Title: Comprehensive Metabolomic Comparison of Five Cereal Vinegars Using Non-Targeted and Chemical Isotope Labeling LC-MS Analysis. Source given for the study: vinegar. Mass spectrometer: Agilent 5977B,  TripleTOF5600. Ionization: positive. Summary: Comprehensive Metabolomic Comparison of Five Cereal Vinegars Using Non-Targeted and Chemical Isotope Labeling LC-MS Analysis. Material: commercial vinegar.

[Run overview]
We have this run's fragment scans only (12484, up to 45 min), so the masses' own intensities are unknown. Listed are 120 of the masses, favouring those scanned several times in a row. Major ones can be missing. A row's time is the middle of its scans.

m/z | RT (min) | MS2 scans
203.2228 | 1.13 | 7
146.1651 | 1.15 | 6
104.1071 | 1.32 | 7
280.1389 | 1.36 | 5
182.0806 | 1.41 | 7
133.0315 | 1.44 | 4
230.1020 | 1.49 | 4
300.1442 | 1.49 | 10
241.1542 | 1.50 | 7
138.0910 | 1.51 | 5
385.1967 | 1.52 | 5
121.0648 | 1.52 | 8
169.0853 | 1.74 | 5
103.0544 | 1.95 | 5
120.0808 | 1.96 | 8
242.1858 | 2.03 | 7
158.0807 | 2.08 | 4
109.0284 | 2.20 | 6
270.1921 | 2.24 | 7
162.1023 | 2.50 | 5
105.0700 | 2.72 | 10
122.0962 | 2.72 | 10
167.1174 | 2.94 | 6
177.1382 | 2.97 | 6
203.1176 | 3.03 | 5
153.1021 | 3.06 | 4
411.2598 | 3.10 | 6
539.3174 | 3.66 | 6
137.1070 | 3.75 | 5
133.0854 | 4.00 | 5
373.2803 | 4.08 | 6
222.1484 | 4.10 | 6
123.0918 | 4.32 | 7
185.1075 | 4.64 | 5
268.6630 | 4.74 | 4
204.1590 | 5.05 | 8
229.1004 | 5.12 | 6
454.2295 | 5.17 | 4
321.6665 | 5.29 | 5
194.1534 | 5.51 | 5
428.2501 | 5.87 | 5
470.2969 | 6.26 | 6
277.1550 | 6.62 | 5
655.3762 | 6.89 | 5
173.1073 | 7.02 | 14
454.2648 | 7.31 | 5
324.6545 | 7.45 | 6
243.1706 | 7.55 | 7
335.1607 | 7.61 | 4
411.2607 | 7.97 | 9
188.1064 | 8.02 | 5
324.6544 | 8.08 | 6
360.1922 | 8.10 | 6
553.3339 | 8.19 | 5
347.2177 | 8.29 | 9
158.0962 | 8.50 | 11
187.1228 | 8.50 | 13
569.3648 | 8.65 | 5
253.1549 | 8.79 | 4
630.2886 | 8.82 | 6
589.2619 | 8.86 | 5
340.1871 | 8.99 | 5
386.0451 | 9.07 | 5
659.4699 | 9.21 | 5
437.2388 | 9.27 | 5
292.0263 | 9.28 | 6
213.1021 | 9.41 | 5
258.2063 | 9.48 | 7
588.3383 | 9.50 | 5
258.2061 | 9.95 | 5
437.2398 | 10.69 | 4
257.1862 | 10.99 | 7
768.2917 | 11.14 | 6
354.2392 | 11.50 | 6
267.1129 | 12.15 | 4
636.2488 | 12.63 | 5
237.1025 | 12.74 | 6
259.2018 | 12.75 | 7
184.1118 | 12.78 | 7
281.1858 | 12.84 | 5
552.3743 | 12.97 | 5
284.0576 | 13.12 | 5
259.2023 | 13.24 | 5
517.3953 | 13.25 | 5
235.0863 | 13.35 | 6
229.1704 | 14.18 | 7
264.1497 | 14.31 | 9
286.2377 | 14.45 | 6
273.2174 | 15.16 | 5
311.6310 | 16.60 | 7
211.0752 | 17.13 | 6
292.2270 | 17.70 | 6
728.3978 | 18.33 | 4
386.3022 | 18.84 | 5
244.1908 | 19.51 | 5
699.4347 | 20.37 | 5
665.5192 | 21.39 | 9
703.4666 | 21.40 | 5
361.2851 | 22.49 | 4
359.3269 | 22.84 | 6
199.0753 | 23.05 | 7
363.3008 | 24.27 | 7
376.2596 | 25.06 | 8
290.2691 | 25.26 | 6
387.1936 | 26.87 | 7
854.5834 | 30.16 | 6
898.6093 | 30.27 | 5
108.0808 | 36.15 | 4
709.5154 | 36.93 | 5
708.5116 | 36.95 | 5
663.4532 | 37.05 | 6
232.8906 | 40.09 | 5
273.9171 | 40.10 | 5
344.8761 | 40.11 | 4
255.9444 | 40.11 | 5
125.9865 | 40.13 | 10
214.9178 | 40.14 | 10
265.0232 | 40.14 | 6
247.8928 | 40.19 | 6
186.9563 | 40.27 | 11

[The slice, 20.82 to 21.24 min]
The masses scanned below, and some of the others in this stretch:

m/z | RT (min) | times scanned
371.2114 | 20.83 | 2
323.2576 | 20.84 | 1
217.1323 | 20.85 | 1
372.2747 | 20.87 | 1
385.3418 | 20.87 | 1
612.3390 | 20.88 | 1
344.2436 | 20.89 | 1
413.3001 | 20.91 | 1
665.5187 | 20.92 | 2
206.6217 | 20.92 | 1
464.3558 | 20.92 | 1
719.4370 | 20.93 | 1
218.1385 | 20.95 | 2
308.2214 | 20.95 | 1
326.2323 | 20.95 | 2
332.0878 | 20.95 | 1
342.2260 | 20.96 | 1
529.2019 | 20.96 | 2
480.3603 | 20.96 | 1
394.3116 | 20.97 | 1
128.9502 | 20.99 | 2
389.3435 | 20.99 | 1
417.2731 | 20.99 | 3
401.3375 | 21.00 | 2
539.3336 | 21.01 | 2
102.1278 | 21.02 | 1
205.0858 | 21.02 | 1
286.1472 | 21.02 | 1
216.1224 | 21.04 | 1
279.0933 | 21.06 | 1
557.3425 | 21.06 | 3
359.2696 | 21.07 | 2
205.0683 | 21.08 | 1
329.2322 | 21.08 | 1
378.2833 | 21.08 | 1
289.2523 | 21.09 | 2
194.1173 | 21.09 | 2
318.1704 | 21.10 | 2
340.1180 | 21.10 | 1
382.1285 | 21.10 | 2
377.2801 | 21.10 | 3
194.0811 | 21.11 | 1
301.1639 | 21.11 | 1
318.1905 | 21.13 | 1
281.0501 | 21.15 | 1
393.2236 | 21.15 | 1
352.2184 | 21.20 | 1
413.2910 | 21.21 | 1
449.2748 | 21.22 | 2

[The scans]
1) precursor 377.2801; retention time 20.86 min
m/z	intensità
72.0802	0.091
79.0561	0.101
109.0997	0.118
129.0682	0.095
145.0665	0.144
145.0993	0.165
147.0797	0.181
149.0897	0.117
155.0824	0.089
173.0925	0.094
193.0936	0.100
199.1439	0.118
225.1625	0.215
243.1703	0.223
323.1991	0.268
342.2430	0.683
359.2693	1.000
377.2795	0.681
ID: The ion is C22H37N2O3+. Confidence 0.91.
Assigned peaks: 72.0802: C4H10N+; 147.0797: C10H11O+; 155.0824: C7H11N2O2+; 173.0925: C7H13N2O3+; 199.1439: C10H19N2O2+; 243.1703: C12H23N2O3+; 342.2430: C22H32NO2+ (H2O + NH3 lost); 359.2693: C22H35N2O2+ (H2O lost); 377.2795: C22H37N2O3+ precursor

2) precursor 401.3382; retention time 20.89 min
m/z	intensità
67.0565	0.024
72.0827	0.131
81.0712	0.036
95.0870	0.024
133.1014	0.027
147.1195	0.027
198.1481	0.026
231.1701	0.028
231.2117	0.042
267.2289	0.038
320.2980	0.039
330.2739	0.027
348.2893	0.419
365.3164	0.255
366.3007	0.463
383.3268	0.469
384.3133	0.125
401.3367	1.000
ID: Likely formula C22H44N2O4 ([M+H]+, ion C22H45N2O4+). Confidence 0.97. Class: Fatty Acyls.
Assigned peaks: 133.1014: C10H13+; 198.1481: C11H20NO2+; 231.1701: C11H23N2O3+; 348.2893: C22H38NO2+ (2 H2O + NH3 lost); 365.3164: C22H41N2O2+ (2 H2O lost); 366.3007: C22H40NO3+ (H2O + NH3 lost); 383.3268: C22H43N2O3+ (H2O lost); 384.3133: C22H42NO4+ (NH3 lost); 401.3367: C22H45N2O4+ precursor

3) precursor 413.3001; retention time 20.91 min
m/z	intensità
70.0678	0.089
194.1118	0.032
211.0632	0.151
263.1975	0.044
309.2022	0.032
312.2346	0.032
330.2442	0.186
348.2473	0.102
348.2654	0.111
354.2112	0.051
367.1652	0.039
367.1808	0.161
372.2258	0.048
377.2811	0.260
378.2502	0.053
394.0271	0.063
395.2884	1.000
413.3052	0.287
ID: Ion formula probably C22H41N2O5+. Confidence 0.59.
Assigned peaks: 263.1975: C12H27N2O4+; 330.2442: C21H32NO2+; 377.2811: C22H37N2O3+ (2 H2O lost); 395.2884: C22H39N2O4+ (H2O lost); 413.3052: C22H41N2O5+ precursor

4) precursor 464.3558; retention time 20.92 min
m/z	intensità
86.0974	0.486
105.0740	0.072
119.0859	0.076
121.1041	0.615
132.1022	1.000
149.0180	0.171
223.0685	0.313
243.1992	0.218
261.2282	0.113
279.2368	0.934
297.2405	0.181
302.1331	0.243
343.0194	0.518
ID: Small ions: 119.0859 C9H11+, 86.0974 C5H12N+. Possible markers: 86.0974 (leucine or isoleucine immonium).

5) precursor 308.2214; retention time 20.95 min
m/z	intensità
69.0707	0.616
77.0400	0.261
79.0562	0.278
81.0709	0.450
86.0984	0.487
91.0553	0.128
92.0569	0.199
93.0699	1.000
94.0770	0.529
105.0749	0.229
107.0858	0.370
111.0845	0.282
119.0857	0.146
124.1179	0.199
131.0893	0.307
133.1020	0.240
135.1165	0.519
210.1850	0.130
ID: Likely formula C18H29NO3 ([M+H]+, ion C18H30NO3+). Confidence 0.79.
Assigned peaks: 69.0707: C5H9+; 81.0709: C6H9+; 91.0553: C7H7+; 93.0699: C7H9+; 107.0858: C8H11+; 119.0857: C9H11+; 133.1020: C10H13+; 135.1165: C10H15+; 210.1850: C13H24NO+ (C5H6O2 lost)

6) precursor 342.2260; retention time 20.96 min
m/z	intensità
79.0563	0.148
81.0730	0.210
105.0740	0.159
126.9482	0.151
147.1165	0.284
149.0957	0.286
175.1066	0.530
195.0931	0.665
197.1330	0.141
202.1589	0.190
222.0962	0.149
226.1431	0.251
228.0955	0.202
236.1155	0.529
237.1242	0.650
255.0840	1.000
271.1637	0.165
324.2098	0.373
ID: Small ions: 147.1165 C11H15+.

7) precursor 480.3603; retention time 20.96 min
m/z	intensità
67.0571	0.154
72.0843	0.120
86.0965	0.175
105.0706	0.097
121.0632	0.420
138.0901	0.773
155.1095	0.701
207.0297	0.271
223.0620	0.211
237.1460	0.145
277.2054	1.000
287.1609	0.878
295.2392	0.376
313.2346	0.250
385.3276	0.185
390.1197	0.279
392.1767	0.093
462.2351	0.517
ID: Small ions: 105.0706 C8H9+, 86.0965 C5H12N+. Possible markers: 86.0965 (leucine or isoleucine immonium).

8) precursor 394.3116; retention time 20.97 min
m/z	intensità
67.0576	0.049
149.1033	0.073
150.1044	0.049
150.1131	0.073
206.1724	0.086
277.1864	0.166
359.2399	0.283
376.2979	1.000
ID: Candidate ion formulas, none certain: C27H40NO+, score 0.84. The first would be C27H39NO as [M+H]+.

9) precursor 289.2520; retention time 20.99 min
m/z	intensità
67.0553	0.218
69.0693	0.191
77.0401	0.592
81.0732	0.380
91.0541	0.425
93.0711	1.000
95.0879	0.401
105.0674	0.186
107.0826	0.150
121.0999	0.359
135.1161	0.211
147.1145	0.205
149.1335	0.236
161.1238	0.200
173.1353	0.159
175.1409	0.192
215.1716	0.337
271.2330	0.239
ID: The ion is C20H33O+.

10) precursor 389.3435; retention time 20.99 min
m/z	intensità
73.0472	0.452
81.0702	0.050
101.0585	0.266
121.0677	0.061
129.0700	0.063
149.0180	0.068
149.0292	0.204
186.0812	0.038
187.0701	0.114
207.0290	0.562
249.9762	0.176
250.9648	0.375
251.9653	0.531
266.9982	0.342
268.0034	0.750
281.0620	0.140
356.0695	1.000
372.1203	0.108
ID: Small ions: 129.0700 C10H9+, 81.0702 C6H9+.

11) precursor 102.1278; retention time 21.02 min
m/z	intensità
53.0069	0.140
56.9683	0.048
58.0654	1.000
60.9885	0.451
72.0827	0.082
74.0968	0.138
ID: Neutral losses: C2H4 to 74.0968. Small ions: 74.0968 C4H12N+, 58.0654 C3H8N+.

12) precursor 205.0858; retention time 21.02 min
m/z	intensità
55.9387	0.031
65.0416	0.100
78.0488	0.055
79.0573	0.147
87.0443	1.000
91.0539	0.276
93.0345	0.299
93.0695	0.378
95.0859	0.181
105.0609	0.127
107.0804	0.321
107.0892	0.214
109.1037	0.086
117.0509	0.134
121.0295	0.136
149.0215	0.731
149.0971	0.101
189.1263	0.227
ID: The ion is C12H13O3+. Confidence 0.96.
Assigned peaks: 87.0443: C4H7O2+; 91.0539: C7H7+; 93.0345: C6H5O+; 93.0695: C7H9+; 121.0295: C7H5O2+ (C5H8O lost); 149.0971: C10H13O+ (C2O2 lost)

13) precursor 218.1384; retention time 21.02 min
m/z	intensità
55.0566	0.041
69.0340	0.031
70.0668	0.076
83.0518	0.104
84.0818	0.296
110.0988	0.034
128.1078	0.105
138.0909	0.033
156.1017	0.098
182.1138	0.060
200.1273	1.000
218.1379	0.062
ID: The ion is C10H20NO4+. Confidence 1.00.
Assigned peaks: 84.0818: C5H10N+; 128.1078: C7H14NO+ (C3H6O3 lost); 156.1017: C8H14NO2+ (C2H6O2 lost); 200.1273: C10H18NO3+ (H2O lost); 218.1379: C10H20NO4+ precursor

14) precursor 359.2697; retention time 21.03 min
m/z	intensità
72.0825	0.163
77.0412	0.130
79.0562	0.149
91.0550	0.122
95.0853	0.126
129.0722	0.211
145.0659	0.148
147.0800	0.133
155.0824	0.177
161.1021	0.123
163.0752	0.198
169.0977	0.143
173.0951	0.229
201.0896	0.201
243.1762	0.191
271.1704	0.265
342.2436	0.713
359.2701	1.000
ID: Ion formula probably C22H35N2O2+. Confidence 0.85.
Assigned peaks: 91.0550: C7H7+; 95.0853: C7H11+; 145.0659: C10H9O+; 147.0800: C10H11O+; 155.0824: C7H11N2O2+; 163.0752: C10H11O2+; 169.0977: C8H13N2O2+; 173.0951: C12H13O+; 201.0896: C13H13O2+; 243.1762: C17H23O+; 271.1704: C18H23O2+ (C4H12N2 lost); 342.2436: C22H32NO2+ (NH3 lost); 359.2701: C22H35N2O2+ precursor

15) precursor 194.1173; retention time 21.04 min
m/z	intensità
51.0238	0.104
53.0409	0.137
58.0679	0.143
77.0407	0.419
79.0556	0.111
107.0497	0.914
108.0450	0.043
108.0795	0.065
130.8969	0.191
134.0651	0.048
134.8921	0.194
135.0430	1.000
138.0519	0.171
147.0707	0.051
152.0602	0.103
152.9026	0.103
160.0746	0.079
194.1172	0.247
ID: Ion formula probably C11H16NO2+. This spectrum alone may not be enough to confirm it. Confidence 0.68.
Assigned peaks: 51.0238: C4H3+; 107.0497: C7H7O+ (C4H9NO lost); 108.0450: C6H6NO+ (C5H10O lost); 135.0430: C8H7O2+ (C3H9N lost); 160.0746: C10H10NO+; 194.1172: C11H16NO2+ precursor

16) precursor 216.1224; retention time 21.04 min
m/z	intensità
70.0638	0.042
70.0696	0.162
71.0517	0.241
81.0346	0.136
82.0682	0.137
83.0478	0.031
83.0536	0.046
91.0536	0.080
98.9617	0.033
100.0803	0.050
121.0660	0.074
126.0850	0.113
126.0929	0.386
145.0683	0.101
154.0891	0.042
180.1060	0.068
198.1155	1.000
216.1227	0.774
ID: Ion formula probably C10H18NO4+. This spectrum alone may not be enough to confirm it.

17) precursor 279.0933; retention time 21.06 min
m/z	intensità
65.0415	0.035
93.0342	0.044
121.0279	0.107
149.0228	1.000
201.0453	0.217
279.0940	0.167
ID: The ion is C18H16OP+. Some main peaks are unassigned, so the spectrum may be mixed.

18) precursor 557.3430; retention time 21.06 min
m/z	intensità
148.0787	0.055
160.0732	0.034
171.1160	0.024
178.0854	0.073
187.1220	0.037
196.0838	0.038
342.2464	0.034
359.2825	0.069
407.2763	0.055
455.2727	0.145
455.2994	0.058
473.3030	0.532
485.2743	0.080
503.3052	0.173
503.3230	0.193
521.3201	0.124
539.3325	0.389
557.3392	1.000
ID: Candidate ion formulas, none certain: C28H49N2O9+, score 0.63. The first would be C28H48N2O9 as [M+H]+. Assuming C28H49N2O9+: fragment formulas: 539.3325 C28H47N2O8+, 521.3201 C28H45N2O7+, 503.3230 C26H47O9+, 485.2743 C25H41O9+, 473.3030 C27H41N2O5+, 455.2727 C23H39N2O7+, 187.1220 C12H15N2+, 178.0854 C10H12NO2+, 171.1160 C13H15+. Neutral losses: H2O to 539.3325, 2 H2O to 521.3201.

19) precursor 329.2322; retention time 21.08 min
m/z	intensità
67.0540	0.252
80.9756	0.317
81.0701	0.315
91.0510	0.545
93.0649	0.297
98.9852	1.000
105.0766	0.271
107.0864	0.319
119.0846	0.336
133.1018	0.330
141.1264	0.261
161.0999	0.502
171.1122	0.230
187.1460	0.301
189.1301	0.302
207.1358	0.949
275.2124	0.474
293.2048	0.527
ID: Ion formula probably C18H33O5+. Some main peaks are unassigned, so the spectrum may be mixed.

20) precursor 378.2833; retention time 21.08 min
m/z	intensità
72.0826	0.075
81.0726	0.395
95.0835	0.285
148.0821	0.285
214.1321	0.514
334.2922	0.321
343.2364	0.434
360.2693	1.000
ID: Ion formula probably C22H37N2O3+. What was isolated is the M+1 isotope of that ion.

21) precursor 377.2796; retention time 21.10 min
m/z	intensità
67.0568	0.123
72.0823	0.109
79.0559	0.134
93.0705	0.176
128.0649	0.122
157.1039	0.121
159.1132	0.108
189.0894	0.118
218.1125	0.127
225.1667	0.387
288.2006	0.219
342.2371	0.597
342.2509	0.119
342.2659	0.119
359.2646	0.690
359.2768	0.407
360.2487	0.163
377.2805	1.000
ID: Ion formula probably C22H37N2O3+.

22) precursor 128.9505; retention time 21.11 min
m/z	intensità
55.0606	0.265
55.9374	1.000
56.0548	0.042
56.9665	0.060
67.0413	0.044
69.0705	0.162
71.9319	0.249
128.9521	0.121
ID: Likely inorganic or metal-containing ion. Confidence 0.80.

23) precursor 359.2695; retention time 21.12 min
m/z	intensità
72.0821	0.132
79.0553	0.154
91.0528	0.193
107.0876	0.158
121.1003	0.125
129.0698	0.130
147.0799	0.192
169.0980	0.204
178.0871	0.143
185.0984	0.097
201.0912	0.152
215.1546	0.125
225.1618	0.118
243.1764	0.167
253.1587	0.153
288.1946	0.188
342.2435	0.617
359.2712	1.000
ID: Ion formula probably C22H35N2O2+. Confidence 0.66.
Assigned peaks: 79.0553: C6H7+; 121.1003: C9H13+; 129.0698: C10H9+; 147.0799: C10H11O+; 169.0980: C8H13N2O2+; 178.0871: C10H12NO2+; 201.0912: C13H13O2+; 215.1546: C14H19N2+; 288.1946: C18H26NO2+ (C4H9N lost); 342.2435: C22H32NO2+ (NH3 lost); 359.2712: C22H35N2O2+ precursor

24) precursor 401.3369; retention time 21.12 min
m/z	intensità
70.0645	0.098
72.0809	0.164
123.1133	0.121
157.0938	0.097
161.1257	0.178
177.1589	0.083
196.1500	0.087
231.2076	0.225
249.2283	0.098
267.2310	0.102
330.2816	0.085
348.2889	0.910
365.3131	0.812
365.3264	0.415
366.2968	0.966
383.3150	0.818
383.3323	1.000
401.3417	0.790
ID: Ion formula probably C22H45N2O4+.

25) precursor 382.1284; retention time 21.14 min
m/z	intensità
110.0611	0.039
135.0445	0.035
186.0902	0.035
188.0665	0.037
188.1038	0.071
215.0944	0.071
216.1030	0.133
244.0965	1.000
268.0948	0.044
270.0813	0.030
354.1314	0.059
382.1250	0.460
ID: Candidate ion formulas, none certain: C19H19F3NO4+, score 0.16.

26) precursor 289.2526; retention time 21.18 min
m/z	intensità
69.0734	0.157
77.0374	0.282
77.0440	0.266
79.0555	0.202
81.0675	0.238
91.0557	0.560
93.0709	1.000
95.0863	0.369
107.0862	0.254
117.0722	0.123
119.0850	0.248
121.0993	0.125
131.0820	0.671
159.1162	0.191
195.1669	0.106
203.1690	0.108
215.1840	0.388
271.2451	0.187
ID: The ion is C20H33O+.

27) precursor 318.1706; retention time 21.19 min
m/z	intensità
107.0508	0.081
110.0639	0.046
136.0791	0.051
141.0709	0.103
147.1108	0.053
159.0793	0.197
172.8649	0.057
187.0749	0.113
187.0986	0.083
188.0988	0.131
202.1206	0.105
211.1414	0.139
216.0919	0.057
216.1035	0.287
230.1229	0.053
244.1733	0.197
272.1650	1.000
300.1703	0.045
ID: The ion is C18H24NO4+. Confidence 1.00. Class: Carboxylic acids and derivatives.
Assigned peaks: 141.0709: C11H9+; 159.0793: C11H11O+; 187.0749: C12H11O2+; 216.1035: C13H14NO2+; 272.1650: C17H22NO2+ (CH2O2 lost)

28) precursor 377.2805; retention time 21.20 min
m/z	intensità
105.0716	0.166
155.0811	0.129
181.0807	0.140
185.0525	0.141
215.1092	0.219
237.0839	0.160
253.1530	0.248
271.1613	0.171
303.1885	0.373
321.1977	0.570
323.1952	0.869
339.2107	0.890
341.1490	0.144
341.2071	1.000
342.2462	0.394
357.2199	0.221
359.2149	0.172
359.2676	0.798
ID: Ion formula probably C22H37N2O3+. This scan alone may not settle the call. Some main peaks are unassigned, so the spectrum may be mixed.

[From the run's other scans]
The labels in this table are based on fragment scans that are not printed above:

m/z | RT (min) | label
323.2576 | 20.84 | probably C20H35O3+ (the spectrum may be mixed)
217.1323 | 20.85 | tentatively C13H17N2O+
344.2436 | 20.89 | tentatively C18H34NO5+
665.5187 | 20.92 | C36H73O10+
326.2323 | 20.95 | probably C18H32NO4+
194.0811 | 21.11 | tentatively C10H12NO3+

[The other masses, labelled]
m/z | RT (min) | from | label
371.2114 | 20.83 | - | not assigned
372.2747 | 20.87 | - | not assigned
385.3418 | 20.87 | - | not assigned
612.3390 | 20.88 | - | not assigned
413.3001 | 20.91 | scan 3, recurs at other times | tentatively C22H41N2O5+ (perhaps background, or a peak's tail)
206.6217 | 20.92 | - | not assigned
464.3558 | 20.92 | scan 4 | not assigned
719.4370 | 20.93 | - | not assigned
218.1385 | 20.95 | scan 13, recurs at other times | C10H20NO4+ (perhaps background, or a peak's tail)
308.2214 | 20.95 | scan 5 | probably C18H29NO3 [M+H]+
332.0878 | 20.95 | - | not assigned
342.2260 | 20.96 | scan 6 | not assigned
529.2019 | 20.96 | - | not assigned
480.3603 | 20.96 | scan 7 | not assigned
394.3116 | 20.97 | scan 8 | not assigned
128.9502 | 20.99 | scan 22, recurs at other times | probably an inorganic or metal-containing ion (perhaps background, or a peak's tail)
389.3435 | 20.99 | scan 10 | not assigned
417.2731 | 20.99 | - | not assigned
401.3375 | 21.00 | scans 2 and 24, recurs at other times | probably C22H44N2O4 [M+H]+ (perhaps background, or a peak's tail)
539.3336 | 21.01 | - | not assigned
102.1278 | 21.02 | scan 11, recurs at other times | not assigned (perhaps background, or a peak's tail)
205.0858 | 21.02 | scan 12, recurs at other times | C12H13O3+ (perhaps background, or a peak's tail)
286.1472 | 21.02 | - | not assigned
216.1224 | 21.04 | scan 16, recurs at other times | tentatively C10H18NO4+ (perhaps background, or a peak's tail)
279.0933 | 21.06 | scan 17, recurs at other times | probably C18H16OP+ (the spectrum may be mixed) (perhaps background, or a peak's tail)
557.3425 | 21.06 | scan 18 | not assigned
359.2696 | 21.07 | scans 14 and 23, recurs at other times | tentatively C22H35N2O2+ (perhaps background, or a peak's tail)
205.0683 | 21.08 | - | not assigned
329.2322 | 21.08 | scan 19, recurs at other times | tentatively C18H33O5+ (the spectrum may be mixed) (perhaps background, or a peak's tail)
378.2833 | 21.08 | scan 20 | perhaps an isotope peak of C22H37N2O3+
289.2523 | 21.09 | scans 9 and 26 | probably C20H33O+
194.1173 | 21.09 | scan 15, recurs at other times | tentatively C11H16NO2+ (perhaps background, or a peak's tail)
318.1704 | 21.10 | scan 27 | C18H24NO4+
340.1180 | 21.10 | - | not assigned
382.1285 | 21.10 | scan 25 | not assigned
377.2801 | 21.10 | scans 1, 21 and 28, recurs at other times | C22H37N2O3+ (perhaps background, or a peak's tail)
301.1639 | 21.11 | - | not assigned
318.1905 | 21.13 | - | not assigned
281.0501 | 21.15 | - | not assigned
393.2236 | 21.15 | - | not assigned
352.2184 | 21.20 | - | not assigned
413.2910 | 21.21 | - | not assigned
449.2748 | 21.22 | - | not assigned